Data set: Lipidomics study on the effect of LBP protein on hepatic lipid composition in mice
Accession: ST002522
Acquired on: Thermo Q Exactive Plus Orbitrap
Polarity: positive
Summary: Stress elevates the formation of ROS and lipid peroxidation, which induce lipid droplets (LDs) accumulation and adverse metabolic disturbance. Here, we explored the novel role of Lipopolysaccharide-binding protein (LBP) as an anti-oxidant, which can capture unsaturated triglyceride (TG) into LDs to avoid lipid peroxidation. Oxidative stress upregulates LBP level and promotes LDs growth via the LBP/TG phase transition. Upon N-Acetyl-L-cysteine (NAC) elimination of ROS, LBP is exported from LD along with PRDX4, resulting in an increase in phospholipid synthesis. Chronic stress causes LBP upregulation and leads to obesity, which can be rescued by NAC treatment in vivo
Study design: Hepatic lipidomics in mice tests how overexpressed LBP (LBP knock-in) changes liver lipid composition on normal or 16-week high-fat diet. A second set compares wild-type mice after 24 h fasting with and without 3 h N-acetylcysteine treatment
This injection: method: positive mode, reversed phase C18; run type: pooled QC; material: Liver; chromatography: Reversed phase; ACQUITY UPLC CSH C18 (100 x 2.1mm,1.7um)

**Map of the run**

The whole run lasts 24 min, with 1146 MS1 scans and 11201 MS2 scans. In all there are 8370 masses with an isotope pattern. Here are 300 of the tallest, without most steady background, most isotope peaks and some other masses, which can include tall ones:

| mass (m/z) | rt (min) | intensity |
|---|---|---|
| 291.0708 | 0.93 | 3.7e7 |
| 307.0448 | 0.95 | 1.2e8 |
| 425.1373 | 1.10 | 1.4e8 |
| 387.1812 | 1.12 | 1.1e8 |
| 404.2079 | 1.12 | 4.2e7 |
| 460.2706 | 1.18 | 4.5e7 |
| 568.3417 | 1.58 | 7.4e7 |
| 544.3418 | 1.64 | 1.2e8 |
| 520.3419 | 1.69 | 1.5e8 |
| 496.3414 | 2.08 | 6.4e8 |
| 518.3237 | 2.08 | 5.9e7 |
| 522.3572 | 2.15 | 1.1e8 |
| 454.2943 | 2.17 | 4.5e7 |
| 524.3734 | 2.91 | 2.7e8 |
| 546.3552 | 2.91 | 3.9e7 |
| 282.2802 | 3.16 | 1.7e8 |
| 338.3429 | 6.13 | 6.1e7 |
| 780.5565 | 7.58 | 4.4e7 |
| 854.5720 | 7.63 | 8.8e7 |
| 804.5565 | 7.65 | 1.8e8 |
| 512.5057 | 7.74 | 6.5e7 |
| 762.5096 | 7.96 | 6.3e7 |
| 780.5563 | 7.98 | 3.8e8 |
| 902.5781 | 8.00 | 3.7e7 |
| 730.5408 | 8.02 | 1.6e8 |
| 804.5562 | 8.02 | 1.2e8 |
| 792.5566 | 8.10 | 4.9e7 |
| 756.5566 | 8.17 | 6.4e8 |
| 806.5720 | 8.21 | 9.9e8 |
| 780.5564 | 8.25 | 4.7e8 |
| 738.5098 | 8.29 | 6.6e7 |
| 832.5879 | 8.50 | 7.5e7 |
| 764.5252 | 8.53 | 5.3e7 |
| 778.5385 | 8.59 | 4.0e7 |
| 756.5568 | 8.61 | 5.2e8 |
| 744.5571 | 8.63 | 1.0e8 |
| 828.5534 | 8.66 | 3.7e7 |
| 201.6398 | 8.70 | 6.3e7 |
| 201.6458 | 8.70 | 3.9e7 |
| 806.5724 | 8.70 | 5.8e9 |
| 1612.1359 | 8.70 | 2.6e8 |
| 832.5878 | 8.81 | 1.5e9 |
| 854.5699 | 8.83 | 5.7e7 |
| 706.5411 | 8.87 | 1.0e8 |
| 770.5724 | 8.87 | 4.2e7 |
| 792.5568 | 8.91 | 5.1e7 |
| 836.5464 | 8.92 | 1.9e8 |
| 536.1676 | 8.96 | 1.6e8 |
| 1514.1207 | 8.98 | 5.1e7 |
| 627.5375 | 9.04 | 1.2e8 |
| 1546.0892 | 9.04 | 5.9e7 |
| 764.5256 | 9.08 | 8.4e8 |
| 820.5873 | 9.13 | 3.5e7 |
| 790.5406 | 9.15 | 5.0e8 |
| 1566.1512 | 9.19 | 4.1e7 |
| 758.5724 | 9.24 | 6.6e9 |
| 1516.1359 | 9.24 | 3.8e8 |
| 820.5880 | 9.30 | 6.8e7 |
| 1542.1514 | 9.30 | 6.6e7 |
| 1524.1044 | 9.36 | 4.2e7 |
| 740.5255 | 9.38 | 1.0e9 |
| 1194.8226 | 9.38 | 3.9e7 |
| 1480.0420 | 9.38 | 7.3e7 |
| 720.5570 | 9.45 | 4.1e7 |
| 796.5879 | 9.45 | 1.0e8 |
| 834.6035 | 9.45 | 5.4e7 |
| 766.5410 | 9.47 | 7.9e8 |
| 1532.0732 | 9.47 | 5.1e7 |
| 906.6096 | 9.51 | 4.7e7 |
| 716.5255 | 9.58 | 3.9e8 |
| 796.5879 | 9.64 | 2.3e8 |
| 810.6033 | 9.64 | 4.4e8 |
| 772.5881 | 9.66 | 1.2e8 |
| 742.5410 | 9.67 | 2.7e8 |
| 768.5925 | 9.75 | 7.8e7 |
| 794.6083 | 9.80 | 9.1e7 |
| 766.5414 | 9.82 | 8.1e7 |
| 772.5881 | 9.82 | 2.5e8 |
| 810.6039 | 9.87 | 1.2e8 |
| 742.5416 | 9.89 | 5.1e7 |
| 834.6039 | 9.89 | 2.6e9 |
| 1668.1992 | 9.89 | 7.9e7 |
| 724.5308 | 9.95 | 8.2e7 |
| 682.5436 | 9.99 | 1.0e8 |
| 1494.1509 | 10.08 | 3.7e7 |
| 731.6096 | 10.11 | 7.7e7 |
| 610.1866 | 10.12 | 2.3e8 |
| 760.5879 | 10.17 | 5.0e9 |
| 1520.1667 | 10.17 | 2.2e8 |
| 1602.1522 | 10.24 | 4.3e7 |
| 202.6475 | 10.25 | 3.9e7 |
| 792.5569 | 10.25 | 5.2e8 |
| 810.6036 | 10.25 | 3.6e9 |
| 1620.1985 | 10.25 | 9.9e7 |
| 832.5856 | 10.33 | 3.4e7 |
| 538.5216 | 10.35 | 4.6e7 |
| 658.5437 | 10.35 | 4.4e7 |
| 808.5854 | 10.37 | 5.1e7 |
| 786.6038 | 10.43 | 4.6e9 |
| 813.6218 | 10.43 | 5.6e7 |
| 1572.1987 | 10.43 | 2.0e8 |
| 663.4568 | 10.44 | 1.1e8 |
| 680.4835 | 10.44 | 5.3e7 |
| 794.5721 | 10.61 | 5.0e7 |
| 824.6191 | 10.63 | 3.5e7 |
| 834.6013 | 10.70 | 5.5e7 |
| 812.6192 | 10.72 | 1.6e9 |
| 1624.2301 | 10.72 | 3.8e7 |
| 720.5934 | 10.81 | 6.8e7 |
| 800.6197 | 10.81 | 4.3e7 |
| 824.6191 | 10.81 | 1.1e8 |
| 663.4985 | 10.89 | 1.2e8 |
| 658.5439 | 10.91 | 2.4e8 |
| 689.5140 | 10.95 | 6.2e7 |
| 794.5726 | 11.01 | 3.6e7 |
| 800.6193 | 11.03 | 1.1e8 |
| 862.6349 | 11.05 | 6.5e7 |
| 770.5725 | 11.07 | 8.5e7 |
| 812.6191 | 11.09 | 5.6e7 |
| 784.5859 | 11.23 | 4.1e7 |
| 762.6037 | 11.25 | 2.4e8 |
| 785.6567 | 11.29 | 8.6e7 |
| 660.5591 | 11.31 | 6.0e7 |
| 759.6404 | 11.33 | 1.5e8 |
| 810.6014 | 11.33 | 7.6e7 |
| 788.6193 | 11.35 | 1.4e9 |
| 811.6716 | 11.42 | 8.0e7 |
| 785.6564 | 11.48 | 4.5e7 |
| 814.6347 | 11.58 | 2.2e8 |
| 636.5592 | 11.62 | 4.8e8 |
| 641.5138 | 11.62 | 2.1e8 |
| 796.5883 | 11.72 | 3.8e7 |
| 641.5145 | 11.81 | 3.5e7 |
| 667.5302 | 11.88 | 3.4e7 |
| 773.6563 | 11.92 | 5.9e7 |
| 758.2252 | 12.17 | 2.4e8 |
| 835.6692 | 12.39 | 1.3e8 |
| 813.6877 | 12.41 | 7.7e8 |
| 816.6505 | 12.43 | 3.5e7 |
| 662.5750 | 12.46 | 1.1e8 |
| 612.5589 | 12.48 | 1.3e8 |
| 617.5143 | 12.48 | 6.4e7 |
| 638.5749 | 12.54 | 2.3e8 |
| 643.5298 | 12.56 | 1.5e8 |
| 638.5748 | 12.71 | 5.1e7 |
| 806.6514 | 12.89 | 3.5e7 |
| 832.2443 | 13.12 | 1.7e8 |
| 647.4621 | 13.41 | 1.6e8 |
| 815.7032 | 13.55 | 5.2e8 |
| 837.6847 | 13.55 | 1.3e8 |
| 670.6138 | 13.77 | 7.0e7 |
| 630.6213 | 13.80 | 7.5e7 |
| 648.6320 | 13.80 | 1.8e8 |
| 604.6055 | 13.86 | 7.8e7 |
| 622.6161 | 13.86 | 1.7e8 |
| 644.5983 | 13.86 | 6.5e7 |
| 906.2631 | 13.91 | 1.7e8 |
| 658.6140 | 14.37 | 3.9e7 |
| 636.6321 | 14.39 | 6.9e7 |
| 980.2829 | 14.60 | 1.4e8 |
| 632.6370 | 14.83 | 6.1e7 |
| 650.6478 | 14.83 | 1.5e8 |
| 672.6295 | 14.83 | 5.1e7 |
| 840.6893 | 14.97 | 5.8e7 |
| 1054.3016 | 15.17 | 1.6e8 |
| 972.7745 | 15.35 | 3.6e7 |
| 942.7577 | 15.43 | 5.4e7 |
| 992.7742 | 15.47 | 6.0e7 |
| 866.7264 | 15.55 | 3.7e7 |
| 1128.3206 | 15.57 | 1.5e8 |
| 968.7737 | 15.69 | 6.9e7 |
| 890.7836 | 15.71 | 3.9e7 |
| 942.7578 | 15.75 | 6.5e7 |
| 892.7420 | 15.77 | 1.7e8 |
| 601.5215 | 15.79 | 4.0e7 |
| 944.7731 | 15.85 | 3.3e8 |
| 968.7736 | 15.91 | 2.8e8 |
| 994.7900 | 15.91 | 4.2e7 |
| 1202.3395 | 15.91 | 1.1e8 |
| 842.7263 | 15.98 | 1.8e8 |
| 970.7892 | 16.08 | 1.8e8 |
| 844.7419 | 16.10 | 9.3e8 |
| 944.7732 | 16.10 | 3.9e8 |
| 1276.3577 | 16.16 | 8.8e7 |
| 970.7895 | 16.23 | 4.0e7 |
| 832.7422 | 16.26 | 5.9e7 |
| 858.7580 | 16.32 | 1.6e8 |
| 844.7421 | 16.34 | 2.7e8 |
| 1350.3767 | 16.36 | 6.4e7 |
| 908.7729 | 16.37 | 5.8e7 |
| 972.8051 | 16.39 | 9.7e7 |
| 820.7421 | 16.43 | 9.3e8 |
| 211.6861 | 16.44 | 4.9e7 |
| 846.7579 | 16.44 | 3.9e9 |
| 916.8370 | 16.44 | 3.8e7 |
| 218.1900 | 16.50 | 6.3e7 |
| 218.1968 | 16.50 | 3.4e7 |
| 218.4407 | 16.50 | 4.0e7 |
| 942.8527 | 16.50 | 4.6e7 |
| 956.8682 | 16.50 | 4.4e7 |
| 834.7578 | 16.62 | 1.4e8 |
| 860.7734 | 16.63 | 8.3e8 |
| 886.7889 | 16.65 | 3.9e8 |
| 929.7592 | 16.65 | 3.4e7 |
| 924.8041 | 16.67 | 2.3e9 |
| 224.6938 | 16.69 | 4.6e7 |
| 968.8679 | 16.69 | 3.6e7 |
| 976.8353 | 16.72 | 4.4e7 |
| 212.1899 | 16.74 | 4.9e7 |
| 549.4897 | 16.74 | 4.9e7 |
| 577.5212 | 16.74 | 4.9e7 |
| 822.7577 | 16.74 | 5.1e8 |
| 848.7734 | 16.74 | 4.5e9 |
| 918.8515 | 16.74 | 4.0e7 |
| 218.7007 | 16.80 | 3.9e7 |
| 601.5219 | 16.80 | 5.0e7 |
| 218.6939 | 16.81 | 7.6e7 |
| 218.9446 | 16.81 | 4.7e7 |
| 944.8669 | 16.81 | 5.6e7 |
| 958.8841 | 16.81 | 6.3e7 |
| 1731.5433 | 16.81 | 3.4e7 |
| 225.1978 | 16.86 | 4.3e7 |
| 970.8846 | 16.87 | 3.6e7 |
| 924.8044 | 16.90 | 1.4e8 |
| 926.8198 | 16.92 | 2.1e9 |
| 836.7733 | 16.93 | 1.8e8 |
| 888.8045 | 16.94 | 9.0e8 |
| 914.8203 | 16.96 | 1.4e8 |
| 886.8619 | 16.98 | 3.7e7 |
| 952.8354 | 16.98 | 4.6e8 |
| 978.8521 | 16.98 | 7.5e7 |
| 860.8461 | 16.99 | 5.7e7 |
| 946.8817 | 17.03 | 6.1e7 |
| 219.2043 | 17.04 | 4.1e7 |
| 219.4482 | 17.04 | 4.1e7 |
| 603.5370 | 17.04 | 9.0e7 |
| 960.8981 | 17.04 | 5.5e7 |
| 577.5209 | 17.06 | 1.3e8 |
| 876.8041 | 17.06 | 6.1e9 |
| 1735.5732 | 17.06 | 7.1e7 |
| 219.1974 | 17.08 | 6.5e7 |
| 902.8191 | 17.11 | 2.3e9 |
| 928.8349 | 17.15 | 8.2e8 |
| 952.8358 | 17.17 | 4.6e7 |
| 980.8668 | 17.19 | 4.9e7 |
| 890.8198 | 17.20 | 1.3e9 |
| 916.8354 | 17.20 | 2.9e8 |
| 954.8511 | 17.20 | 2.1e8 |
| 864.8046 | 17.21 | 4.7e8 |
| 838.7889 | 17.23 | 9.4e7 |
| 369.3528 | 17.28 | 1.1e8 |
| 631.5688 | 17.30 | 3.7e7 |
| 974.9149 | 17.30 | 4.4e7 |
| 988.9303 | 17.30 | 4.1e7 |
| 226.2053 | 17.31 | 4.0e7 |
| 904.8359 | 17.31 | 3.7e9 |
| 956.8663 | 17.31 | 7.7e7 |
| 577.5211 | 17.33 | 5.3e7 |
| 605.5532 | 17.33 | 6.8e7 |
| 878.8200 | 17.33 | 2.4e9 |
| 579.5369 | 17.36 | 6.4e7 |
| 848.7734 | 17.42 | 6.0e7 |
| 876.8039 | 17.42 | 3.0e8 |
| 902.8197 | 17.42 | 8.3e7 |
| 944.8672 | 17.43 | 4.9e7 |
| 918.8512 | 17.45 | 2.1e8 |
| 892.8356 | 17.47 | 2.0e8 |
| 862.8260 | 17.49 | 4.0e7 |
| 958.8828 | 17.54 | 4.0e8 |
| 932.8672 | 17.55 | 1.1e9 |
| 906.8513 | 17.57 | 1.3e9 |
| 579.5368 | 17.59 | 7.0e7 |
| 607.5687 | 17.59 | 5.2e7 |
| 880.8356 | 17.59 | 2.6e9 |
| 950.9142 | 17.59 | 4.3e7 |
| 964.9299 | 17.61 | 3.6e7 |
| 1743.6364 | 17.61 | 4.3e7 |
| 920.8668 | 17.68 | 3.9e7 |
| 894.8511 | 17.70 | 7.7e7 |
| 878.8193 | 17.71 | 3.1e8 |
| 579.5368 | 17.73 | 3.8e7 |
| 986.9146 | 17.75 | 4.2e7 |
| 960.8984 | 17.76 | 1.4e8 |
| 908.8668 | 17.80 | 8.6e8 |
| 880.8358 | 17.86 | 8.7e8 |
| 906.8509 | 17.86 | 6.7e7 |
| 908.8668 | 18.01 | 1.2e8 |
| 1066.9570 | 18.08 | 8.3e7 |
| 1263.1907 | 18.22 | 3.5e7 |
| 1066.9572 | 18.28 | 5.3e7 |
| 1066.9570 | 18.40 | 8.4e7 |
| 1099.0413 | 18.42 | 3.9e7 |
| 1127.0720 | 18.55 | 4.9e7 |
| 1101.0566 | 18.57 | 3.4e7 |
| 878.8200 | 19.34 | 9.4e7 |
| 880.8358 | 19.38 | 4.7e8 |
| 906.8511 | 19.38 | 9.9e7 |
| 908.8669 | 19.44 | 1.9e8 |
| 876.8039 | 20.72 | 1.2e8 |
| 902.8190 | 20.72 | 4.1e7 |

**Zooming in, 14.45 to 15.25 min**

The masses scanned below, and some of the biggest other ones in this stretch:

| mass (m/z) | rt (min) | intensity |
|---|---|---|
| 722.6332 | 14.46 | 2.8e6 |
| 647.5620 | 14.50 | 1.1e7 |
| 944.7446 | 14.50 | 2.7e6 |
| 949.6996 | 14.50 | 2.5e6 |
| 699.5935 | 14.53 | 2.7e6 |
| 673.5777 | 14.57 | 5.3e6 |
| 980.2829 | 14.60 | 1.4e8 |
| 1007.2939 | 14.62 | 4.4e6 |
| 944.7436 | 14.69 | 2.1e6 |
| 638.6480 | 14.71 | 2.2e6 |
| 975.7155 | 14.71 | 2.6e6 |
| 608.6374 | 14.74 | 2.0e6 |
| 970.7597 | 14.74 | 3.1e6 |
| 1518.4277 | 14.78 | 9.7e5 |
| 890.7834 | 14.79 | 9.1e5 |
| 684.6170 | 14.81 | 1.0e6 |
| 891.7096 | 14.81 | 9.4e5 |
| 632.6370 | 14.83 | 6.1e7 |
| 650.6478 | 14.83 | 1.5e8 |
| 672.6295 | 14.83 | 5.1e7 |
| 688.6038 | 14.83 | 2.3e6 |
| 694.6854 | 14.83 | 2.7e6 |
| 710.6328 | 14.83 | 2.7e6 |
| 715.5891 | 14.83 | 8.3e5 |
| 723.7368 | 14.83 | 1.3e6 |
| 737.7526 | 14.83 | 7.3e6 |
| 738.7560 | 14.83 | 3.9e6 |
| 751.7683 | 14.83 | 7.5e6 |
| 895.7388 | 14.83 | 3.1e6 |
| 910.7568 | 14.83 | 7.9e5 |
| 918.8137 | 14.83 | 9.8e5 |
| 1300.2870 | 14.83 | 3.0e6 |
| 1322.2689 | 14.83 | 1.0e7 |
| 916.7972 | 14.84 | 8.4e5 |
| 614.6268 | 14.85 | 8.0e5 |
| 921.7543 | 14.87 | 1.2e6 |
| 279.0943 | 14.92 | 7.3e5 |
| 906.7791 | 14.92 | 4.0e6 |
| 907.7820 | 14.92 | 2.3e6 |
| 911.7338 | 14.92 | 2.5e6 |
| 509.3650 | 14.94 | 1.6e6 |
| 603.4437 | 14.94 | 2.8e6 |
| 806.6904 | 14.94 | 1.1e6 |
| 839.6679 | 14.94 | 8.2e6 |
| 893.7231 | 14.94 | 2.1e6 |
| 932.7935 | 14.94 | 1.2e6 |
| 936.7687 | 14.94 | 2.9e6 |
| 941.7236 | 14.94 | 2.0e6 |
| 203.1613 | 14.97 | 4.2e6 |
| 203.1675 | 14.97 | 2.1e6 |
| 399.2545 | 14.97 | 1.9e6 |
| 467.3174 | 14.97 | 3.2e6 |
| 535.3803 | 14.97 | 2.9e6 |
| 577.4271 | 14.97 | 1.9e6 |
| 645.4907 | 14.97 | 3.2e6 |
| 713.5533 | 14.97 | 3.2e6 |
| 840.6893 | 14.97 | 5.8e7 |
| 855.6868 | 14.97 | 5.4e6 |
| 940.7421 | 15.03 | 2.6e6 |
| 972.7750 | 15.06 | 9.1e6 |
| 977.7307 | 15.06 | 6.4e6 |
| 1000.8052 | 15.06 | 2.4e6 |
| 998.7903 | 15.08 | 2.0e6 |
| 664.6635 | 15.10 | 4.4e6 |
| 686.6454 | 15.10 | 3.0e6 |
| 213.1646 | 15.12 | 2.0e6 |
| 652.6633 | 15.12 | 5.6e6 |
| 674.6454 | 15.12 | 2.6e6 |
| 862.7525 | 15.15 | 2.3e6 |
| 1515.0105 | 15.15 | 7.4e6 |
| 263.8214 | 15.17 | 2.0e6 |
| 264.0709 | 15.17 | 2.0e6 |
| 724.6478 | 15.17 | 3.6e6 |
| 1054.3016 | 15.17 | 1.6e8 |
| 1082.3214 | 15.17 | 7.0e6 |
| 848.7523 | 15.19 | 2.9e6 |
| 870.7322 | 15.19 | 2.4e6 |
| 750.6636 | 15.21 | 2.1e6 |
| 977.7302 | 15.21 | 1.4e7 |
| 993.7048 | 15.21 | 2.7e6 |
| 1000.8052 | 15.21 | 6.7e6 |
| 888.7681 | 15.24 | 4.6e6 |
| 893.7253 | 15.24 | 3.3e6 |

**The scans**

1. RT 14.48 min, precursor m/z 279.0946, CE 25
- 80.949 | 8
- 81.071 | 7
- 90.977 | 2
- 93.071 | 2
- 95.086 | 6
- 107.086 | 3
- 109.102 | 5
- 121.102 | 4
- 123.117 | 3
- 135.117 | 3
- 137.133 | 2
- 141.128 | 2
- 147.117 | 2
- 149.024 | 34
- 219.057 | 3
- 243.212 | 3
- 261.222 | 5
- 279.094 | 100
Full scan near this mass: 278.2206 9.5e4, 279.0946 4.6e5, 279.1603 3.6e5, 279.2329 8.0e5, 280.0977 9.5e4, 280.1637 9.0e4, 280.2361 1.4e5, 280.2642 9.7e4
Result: Best ion formula, uncertain: C18H16OP+. A better scan would help confirm this. The spectrum may be mixed.

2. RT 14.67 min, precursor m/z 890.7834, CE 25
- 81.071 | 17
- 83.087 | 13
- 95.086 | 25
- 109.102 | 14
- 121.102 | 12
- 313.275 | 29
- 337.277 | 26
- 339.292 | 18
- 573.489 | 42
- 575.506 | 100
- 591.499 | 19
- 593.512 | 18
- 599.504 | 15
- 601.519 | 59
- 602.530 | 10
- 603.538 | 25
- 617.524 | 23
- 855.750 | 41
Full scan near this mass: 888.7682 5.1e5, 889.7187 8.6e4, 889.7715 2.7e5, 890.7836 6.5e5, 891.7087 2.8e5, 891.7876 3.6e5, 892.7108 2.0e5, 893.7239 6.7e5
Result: Best ion formula, uncertain: C55H104NO7+.
Peaks: m/z 81.071 C6H9+ | m/z 83.087 C6H11+ | m/z 95.086 C7H11+ | m/z 109.102 C8H13+ | m/z 121.102 C9H13+ | m/z 337.277 C21H37O3+ | m/z 339.292 C21H39O3+ | m/z 575.506 C37H67O4+ | m/z 602.530 C39H70O4+• | m/z 603.538 C39H71O4+ | m/z 855.750 C55H99O6+

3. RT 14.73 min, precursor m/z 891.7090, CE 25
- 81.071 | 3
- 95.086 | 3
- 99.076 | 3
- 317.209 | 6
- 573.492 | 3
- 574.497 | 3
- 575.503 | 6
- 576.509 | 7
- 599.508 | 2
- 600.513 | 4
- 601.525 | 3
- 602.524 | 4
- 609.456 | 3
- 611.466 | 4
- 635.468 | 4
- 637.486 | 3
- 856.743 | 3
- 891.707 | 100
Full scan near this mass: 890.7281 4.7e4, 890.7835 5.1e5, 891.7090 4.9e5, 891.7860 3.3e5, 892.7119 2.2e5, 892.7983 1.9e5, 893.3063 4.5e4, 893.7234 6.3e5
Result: Best ion formula, uncertain: C55H96NaO7+. Likely class: Glycerolipids.
Peaks: m/z 81.071 C6H9+ | m/z 95.086 C7H11+ | m/z 575.503 C35H68NaO4+ | m/z 601.525 C39H69O4+ | m/z 635.468 C39H64NaO5+ | m/z 891.707 C55H96NaO7+ precursor

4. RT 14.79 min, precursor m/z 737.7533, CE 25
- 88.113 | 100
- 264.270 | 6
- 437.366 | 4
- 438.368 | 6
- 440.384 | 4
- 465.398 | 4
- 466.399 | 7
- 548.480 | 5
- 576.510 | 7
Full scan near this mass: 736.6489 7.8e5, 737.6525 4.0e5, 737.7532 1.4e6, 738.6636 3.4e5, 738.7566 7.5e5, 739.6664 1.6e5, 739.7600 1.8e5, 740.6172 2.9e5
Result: Fragments with one fitting formula: 88.113 C5H14N+. Candidate ion formulas, none certain: C47H97N2O3+, score 0.46.

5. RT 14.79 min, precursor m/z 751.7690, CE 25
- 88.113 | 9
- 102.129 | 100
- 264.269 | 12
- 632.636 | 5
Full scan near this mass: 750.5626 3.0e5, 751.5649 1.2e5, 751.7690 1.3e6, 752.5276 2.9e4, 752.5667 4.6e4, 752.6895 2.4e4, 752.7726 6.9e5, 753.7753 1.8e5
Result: Fragments with one fitting formula: 102.129 C6H16N+, 88.113 C5H14N+. Candidate ion formulas, none certain: C48H99N2O3+, score 0.24.

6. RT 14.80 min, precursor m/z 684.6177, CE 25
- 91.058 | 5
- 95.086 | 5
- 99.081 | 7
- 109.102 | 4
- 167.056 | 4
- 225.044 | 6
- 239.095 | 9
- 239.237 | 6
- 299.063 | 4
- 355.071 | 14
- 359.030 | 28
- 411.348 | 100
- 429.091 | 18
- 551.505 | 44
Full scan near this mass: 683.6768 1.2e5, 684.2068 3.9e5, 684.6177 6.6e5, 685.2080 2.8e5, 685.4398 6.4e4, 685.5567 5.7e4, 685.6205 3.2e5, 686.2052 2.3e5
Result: [M+NH4]+ of TG 38:0, C41H78O6 (rule-based lipid annotation).
Peaks: m/z 95.086 C7H11+ | m/z 99.081 C6H11O+ | m/z 109.102 C8H13+ | m/z 167.056 C5H11O6+ | m/z 551.505 C35H67O4+

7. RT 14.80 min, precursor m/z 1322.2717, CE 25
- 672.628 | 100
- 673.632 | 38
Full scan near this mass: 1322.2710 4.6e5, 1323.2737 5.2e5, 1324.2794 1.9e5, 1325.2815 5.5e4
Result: Best ion formula, uncertain: C84H166N2NaO6+. Another ion of the same compound would help confirm this. Much of the strong signal is not assigned to this ion.

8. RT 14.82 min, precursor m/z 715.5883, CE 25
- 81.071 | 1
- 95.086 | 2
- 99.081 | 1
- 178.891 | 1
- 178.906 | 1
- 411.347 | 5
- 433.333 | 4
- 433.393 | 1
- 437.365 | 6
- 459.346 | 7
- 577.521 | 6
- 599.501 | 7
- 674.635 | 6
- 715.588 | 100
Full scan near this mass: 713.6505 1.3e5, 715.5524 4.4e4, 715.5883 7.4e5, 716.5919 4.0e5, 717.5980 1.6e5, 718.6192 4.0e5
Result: Ion formula C43H80NaO6+; adduct and structure open. Likely class: Glycerolipids.
Peaks: m/z 81.071 C6H9+ | m/z 95.086 C7H11+ | m/z 99.081 C6H11O+ | m/z 411.347 C23H48NaO4+ | m/z 433.333 C25H46NaO4+ | m/z 433.393 C25H53O5+ | m/z 459.346 C27H48NaO4+ | m/z 577.521 C35H70NaO4+ | m/z 715.588 C43H80NaO6+ precursor

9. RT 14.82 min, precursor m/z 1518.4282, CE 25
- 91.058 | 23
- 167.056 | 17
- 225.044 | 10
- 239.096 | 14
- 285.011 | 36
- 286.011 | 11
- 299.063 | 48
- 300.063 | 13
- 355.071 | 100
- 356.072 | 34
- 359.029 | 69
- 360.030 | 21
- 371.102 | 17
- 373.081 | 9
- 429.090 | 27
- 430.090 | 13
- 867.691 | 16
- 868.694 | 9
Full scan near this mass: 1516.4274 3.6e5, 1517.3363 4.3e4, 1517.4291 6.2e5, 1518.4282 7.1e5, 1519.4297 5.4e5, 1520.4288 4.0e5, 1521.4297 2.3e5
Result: Reads as siloxane background ion.

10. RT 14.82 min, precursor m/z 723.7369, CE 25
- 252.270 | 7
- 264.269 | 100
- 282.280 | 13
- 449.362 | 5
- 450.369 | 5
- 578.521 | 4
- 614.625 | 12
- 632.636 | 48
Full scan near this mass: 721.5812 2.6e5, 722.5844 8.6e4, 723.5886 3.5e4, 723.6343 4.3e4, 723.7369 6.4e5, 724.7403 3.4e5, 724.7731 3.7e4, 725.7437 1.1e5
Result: Best ion formula, uncertain: C46H95N2O3+.

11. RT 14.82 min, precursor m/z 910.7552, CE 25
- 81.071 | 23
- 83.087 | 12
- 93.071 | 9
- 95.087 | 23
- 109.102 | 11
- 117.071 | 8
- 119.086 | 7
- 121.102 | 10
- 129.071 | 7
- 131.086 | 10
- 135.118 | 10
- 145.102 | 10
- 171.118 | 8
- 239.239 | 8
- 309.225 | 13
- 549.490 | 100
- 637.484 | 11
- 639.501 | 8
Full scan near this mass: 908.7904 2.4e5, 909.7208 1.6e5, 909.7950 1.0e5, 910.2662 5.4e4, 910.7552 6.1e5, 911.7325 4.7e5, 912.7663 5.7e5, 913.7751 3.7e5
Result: Best ion formula, uncertain: C57H100NO7+.
Peaks: m/z 81.071 C6H9+ | m/z 83.087 C6H11+ | m/z 93.071 C7H9+ | m/z 95.087 C7H11+ | m/z 109.102 C8H13+ | m/z 117.071 C9H9+ | m/z 119.086 C9H11+ | m/z 121.102 C9H13+ | m/z 129.071 C10H9+ | m/z 131.086 C10H11+ | m/z 135.118 C10H15+ | m/z 145.102 C11H13+ | m/z 171.118 C13H15+ | m/z 239.239 C16H31O+ | m/z 309.225 C22H29O+ | m/z 549.490 C35H65O4+ | m/z 639.501 C41H67O5+

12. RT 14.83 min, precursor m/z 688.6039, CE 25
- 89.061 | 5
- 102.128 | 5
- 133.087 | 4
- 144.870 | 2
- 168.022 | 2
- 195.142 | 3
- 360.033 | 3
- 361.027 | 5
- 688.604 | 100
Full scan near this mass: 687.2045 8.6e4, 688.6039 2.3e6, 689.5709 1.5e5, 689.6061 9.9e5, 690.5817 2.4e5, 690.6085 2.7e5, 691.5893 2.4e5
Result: Ion formula C42H83KNO3+; adduct and structure open. Another ion of the same compound would help confirm this.

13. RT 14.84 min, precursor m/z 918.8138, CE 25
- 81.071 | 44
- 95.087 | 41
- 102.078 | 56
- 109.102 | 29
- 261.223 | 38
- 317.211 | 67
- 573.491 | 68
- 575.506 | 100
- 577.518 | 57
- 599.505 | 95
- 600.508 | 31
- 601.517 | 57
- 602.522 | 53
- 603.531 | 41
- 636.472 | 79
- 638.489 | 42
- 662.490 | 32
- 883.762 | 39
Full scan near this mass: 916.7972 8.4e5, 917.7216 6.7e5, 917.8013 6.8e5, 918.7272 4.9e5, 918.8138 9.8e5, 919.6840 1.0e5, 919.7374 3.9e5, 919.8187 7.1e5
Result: Best ion formula, uncertain: C57H108NO7+. A better scan would help confirm this.

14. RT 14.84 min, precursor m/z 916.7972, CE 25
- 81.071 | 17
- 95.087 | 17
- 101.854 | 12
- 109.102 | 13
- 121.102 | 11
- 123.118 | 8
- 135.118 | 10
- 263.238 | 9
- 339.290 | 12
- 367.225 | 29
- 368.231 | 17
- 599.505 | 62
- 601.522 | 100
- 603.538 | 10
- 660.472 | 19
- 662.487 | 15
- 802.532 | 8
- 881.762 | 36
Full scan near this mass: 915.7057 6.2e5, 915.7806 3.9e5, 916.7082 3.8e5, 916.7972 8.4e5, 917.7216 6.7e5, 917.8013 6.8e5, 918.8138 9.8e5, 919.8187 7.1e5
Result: Mass differences fit H2O + NH3 to 881.762. Fragments with one fitting formula: 135.118 C10H15+, 123.118 C9H15+, 121.102 C9H13+, 109.102 C8H13+, 95.087 C7H11+, 81.071 C6H9+.

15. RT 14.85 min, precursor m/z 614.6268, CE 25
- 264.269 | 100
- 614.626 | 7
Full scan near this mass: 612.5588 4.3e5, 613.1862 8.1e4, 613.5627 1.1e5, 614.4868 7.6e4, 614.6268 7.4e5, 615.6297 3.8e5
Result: Ion formula C42H80NO+; adduct and structure open.

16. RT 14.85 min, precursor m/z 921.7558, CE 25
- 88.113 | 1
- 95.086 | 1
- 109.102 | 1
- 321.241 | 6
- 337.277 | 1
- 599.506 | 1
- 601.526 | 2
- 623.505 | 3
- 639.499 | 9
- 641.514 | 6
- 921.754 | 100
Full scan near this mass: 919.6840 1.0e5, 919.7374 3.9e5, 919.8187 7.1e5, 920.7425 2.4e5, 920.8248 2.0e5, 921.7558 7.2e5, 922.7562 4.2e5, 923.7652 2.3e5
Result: Best ion formula, uncertain: C57H102NaO7+.
Peaks: m/z 95.086 C7H11+ | m/z 109.102 C8H13+ | m/z 337.277 C21H37O3+ | m/z 601.526 C39H69O4+ | m/z 623.505 C39H68NaO4+ | m/z 639.499 C39H68NaO5+ | m/z 641.514 C39H70NaO5+ | m/z 921.754 C57H102NaO7+ precursor

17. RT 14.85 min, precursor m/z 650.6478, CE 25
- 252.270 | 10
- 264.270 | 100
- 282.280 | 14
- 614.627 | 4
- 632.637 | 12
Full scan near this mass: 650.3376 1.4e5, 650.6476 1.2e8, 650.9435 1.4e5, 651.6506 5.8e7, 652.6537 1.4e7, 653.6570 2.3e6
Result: Elutes with scan 12, and the two masses fit one molecule, C42H83NO3, as [M+K]+ there and [M+H]+ here. Cer 18:1;O2/24:0, C42H83NO3, [M+H]+; ceramide by its class-specific fragments.
Peaks: m/z 252.270 C17H34N+ | m/z 264.270 C18H34N+ | m/z 614.627 C42H80NO+ | m/z 632.637 C42H82NO2+

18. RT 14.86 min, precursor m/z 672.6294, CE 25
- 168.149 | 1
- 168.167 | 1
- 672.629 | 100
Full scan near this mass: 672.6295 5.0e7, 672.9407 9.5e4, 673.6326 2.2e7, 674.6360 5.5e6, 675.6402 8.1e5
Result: Appears at about the same time as scan 17, and together they fit one molecule, C42H83NO3, as [M+H]+ there and [M+Na]+ here. So this ion is probably C42H83NNaO3+.

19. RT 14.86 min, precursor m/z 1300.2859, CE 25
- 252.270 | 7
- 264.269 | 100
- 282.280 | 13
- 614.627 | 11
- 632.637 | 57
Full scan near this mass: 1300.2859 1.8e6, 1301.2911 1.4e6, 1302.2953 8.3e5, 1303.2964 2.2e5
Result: Comes out with scan 17, and the two masses fit one molecule, C42H83NO3, as [M+H]+ there and [2M+H]+ here. The ion is then C84H167N2O6+.

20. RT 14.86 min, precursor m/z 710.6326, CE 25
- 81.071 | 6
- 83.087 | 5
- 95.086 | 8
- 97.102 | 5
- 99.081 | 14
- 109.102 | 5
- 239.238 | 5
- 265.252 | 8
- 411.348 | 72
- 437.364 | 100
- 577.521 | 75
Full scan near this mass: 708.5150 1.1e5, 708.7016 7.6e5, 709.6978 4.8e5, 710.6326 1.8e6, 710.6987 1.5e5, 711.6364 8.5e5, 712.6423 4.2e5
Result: triacylglycerol; TG 40:1; C43H80O6; [M+NH4]+.
Peaks: m/z 81.071 C6H9+ | m/z 83.087 C6H11+ | m/z 95.086 C7H11+ | m/z 97.102 C7H13+ | m/z 99.081 C6H11O+ | m/z 109.102 C8H13+ | m/z 437.364 C27H49O4+

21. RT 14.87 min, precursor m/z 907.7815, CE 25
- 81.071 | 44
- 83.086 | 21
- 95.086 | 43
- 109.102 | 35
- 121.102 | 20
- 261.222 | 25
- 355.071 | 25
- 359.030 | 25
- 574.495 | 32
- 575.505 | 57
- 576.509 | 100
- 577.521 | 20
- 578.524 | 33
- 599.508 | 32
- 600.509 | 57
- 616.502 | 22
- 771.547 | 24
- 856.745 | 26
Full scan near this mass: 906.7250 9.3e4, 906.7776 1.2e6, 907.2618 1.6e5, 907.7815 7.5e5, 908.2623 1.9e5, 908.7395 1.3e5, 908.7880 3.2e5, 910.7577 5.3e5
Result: Ion formula C55H104NO8+; adduct and structure open. The selected precursor is its M+1 isotope peak.

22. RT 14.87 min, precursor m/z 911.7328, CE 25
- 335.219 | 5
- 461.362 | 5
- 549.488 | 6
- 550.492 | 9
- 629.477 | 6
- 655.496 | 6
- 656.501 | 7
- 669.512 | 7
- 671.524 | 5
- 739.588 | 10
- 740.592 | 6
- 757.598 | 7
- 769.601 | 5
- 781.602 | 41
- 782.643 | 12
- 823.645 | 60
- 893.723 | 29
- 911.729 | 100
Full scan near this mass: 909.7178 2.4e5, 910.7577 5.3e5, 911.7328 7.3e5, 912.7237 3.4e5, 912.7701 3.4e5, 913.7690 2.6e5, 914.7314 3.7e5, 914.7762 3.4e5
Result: Mass differences fit H2O to 893.723.

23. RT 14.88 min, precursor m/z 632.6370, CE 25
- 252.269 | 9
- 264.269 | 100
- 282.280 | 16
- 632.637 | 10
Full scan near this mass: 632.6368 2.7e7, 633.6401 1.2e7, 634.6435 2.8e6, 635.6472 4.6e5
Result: Elutes with scan 17, and the two masses fit one molecule, C42H83NO3, as [M+H]+ there and [M+H-H2O]+ here. So this ion is probably C42H82NO2+.

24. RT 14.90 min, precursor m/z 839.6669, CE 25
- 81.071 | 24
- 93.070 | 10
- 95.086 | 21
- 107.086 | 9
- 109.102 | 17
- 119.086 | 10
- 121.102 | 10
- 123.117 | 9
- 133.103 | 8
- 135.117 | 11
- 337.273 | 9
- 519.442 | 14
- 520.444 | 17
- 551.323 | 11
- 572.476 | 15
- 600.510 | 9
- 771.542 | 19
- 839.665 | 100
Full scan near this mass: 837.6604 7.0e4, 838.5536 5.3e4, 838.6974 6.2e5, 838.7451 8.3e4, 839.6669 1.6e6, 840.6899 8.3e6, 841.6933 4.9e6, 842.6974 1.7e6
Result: Fragments with one fitting formula: 135.117 C10H15+, 133.103 C10H13+, 123.117 C9H15+, 121.102 C9H13+, 119.086 C9H11+, 109.102 C8H13+, 107.086 C8H11+, 95.086 C7H11+, 93.070 C7H9+, 81.071 C6H9+.

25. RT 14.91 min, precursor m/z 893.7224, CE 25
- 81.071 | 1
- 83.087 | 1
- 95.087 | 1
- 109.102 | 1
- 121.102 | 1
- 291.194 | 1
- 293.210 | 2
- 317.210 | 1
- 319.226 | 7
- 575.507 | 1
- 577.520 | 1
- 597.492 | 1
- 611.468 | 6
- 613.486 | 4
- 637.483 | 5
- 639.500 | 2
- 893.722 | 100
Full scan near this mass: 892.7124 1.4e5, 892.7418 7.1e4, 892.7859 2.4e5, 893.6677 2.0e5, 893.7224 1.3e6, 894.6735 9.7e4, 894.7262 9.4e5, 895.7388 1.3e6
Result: Best ion formula, uncertain: C55H98NaO7+.
Peaks: m/z 81.071 C6H9+ | m/z 83.087 C6H11+ | m/z 95.087 C7H11+ | m/z 109.102 C8H13+ | m/z 121.102 C9H13+ | m/z 291.194 C16H28NaO3+ | m/z 293.210 C16H30NaO3+ | m/z 317.210 C18H30NaO3+ | m/z 319.226 C18H32NaO3+ | m/z 577.520 C35H70NaO4+ | m/z 611.468 C37H64NaO5+ | m/z 637.483 C39H66NaO5+ | m/z 639.500 C39H68NaO5+ | m/z 893.722 C55H98NaO7+ precursor

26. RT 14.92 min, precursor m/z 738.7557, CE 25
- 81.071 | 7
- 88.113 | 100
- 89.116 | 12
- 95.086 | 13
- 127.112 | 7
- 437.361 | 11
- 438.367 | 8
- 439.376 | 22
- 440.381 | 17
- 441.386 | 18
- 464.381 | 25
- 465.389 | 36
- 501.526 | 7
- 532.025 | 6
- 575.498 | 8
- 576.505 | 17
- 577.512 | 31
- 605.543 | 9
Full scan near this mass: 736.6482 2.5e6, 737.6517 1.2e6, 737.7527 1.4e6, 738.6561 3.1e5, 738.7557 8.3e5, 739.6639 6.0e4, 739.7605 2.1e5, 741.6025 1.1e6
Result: Fragments with one fitting formula: 95.086 C7H11+, 88.113 C5H14N+, 81.071 C6H9+.

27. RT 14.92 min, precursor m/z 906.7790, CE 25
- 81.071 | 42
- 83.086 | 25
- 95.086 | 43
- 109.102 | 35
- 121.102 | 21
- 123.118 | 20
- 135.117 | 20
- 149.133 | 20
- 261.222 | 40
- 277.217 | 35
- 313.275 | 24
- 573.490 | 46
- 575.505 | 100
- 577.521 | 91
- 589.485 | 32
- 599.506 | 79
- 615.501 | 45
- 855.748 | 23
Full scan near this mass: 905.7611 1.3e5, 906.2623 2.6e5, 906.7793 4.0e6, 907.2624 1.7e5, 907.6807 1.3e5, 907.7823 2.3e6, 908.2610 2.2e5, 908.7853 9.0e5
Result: Ion formula C55H104NO8+; adduct and structure open. Likely class: Glycerolipids.
Peaks: m/z 81.071 C6H9+ | m/z 83.086 C6H11+ | m/z 95.086 C7H11+ | m/z 109.102 C8H13+ | m/z 121.102 C9H13+ | m/z 123.118 C9H15+ | m/z 135.117 C10H15+ | m/z 149.133 C11H17+ | m/z 261.222 C18H29O+ | m/z 277.217 C18H29O2+ | m/z 313.275 C19H37O3+ | m/z 573.490 C37H65O4+ | m/z 577.521 C37H69O4+ | m/z 589.485 C37H65O5+

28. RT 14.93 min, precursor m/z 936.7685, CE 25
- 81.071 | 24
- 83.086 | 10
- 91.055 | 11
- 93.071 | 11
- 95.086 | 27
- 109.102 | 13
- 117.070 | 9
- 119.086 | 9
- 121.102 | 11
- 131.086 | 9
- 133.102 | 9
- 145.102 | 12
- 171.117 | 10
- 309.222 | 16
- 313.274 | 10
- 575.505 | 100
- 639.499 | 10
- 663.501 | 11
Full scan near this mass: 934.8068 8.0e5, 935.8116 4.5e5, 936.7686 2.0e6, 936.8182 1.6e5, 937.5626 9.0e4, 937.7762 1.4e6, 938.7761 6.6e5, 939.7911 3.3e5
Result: Best ion formula, uncertain: C59H102NO7+.
Peaks: m/z 81.071 C6H9+ | m/z 83.086 C6H11+ | m/z 91.055 C7H7+ | m/z 93.071 C7H9+ | m/z 95.086 C7H11+ | m/z 109.102 C8H13+ | m/z 117.070 C9H9+ | m/z 119.086 C9H11+ | m/z 121.102 C9H13+ | m/z 131.086 C10H11+ | m/z 133.102 C10H13+ | m/z 145.102 C11H13+ | m/z 171.117 C13H15+ | m/z 309.222 C22H29O+ | m/z 663.501 C43H67O5+

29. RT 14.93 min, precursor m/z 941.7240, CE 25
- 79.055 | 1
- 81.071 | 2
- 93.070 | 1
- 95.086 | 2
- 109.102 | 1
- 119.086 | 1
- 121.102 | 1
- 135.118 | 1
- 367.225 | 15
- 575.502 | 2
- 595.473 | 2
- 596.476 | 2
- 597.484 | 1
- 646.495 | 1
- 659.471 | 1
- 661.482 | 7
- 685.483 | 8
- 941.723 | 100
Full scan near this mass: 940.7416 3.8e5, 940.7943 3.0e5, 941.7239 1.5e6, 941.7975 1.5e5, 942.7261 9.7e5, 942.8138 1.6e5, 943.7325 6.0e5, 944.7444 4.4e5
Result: Fragments with one fitting formula: 135.118 C10H15+, 121.102 C9H13+, 119.086 C9H11+, 109.102 C8H13+, 95.086 C7H11+, 93.070 C7H9+, 81.071 C6H9+, 79.055 C6H7+.

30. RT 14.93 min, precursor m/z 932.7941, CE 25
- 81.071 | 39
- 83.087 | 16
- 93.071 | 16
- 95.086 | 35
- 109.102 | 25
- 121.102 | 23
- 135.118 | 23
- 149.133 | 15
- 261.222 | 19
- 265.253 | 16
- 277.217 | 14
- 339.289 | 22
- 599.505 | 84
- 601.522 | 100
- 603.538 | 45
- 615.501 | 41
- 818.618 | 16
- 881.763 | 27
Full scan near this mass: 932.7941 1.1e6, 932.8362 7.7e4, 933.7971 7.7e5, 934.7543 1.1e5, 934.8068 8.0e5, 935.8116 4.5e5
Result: C57H106NO8+; most likely C57H102O8 as [M+NH4]+. No structure assigned. Likely class: Glycerolipids.
Peaks: m/z 81.071 C6H9+ | m/z 83.087 C6H11+ | m/z 93.071 C7H9+ | m/z 95.086 C7H11+ | m/z 109.102 C8H13+ | m/z 121.102 C9H13+ | m/z 135.118 C10H15+ | m/z 149.133 C11H17+ | m/z 261.222 C18H29O+ | m/z 601.522 C39H69O4+ | m/z 603.538 C39H71O4+ | m/z 615.501 C39H67O5+

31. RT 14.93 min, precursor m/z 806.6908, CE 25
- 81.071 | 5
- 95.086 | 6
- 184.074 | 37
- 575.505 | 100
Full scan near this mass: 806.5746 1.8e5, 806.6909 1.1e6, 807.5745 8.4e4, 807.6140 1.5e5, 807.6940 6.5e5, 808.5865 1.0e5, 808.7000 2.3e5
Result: Fragments with one fitting formula: 95.086 C7H11+, 81.071 C6H9+.

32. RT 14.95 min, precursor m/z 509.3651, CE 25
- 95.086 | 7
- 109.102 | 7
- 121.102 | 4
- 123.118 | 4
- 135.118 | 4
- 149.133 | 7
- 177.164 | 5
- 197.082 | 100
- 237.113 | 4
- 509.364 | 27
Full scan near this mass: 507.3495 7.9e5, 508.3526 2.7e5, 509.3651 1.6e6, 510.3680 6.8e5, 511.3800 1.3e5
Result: Best ion formula, uncertain: C33H49O4+.
Peaks: m/z 95.086 C7H11+ | m/z 109.102 C8H13+ | m/z 121.102 C9H13+ | m/z 123.118 C9H15+ | m/z 135.118 C10H15+ | m/z 149.133 C11H17+ | m/z 177.164 C13H21+ | m/z 197.082 C10H13O4+ | m/z 237.113 C13H17O4+ | m/z 509.364 C33H49O4+ precursor

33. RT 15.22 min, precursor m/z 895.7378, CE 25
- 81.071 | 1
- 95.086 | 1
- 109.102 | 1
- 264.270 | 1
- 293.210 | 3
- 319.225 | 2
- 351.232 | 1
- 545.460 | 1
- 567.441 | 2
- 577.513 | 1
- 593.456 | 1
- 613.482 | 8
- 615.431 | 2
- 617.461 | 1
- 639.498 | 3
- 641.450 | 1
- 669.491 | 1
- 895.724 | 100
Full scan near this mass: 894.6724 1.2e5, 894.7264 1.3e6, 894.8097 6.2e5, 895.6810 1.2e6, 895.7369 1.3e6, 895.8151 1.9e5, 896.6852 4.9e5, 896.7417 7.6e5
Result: Ion formula C55H100NaO7+; adduct and structure open. A better scan would help confirm this. The spectrum may be mixed.

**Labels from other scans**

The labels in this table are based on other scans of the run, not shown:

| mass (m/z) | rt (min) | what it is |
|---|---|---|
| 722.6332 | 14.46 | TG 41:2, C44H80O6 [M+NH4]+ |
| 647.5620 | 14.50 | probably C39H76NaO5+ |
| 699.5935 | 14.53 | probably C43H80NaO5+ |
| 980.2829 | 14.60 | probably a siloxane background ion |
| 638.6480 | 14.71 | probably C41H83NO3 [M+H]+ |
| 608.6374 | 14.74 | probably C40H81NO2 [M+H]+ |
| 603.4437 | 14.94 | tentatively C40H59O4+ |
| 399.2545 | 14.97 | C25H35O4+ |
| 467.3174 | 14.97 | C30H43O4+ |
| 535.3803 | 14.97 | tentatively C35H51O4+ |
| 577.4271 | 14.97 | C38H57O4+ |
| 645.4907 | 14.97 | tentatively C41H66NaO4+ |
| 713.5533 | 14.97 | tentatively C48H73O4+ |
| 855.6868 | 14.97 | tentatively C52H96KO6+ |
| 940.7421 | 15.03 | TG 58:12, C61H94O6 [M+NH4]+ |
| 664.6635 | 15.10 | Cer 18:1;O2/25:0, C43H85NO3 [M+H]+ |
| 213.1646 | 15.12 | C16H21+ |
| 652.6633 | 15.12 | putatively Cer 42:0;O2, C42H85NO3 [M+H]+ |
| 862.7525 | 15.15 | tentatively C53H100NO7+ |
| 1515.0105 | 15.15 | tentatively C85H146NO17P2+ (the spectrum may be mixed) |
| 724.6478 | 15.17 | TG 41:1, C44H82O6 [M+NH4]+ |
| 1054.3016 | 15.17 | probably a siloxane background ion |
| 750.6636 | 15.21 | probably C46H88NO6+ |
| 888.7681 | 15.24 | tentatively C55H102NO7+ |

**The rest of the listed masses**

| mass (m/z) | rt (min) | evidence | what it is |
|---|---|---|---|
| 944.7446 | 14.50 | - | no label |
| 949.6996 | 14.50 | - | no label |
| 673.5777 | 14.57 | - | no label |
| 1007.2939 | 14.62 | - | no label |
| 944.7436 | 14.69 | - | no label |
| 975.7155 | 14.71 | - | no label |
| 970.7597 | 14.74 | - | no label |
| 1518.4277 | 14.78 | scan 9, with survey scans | probably an isotope peak of 1517.4283 |
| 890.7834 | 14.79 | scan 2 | tentatively C55H104NO7+ |
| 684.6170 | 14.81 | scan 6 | TG 38:0, C41H78O6 [M+NH4]+ |
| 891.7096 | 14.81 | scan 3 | tentatively C55H96NaO7+ |
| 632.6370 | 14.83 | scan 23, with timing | probably [M+H-H2O]+ of the molecule that gives 650.6478 (Cer 18:1;O2/24:0) |
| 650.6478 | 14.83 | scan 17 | Cer 18:1;O2/24:0, C42H83NO3 [M+H]+ |
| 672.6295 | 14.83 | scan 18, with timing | probably [M+Na]+ of the molecule that gives 650.6478 (Cer 18:1;O2/24:0) |
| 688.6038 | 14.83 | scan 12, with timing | probably [M+K]+ of the molecule that gives 650.6478 (Cer 18:1;O2/24:0) |
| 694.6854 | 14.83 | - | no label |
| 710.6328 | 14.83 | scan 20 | TG 40:1, C43H80O6 [M+NH4]+ |
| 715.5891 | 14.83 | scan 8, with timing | probably [M+Na]+ of the molecule that gives 710.6328 (TG 40:1) |
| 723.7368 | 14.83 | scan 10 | tentatively C46H95N2O3+ |
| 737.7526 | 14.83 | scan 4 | no label |
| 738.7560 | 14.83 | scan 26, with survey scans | probably an isotope peak of 737.7526 |
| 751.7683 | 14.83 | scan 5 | no label |
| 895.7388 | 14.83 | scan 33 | probably C55H100NaO7+ (the spectrum may be mixed) |
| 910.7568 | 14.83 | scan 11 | tentatively C57H100NO7+ |
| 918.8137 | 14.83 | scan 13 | tentatively C57H108NO7+ |
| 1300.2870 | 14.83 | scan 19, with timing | probably [2M+H]+ of the molecule that gives 650.6478 (Cer 18:1;O2/24:0) |
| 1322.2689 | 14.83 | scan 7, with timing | probably [2M+Na]+ of the molecule that gives 650.6478 (Cer 18:1;O2/24:0) |
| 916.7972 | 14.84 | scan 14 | no label |
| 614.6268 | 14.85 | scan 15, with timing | probably [M+H-2H2O]+ of the molecule that gives 650.6478 (Cer 18:1;O2/24:0) |
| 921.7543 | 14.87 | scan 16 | tentatively C57H102NaO7+ |
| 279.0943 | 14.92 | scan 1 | tentatively C18H16OP+ (the spectrum may be mixed) |
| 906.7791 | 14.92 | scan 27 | C55H104NO8+ |
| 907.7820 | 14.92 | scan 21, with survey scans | probably an isotope peak of 906.7791 |
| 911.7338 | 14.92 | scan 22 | no label |
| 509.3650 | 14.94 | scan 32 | tentatively C33H49O4+ |
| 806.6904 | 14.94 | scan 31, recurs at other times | no label (perhaps background, or a peak's tail) |
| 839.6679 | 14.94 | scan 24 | no label |
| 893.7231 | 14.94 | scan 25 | tentatively C55H98NaO7+ |
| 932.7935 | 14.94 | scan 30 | probably C57H102O8 [M+NH4]+ |
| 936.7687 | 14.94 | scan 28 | tentatively C59H102NO7+ |
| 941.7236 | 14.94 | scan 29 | no label |
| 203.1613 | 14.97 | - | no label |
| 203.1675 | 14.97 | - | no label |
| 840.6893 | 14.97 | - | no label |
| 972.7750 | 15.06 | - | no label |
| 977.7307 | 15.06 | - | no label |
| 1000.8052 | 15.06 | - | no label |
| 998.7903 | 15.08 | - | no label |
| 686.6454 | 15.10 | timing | probably [M+Na]+ of the molecule that gives 664.6635 (Cer 18:1;O2/25:0) |
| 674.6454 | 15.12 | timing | probably [M+Na]+ of the molecule that gives 652.6633 (putatively Cer 42:0;O2) |
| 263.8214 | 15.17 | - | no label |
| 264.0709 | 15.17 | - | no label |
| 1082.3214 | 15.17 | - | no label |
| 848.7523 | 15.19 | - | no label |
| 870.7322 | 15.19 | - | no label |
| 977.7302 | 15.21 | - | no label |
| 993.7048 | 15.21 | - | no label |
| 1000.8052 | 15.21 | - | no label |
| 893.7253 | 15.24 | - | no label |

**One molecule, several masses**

- At 14.83 min, 7 masses probably come from one molecule, Cer 18:1;O2/24:0 (C42H83NO3): 650.6478 [M+H]+, 672.6295 [M+Na]+, 688.6038 [M+K]+, 632.6370 [M+H-H2O]+, 614.6268 [M+H-2H2O]+, 1300.2870 [2M+H]+ and 1322.2689 [2M+Na]+.
- At 14.83 min, 2 masses probably come from one molecule, TG 40:1 (C43H80O6): 710.6328 [M+NH4]+ and 715.5891 [M+Na]+.
- At 15.10 min, 2 masses probably come from one molecule, Cer 18:1;O2/25:0 (C43H85NO3): 664.6635 [M+H]+ and 686.6454 [M+Na]+.
- At 15.12 min, 2 masses probably come from one molecule, putatively Cer 42:0;O2 (C42H85NO3): 652.6633 [M+H]+ and 674.6454 [M+Na]+.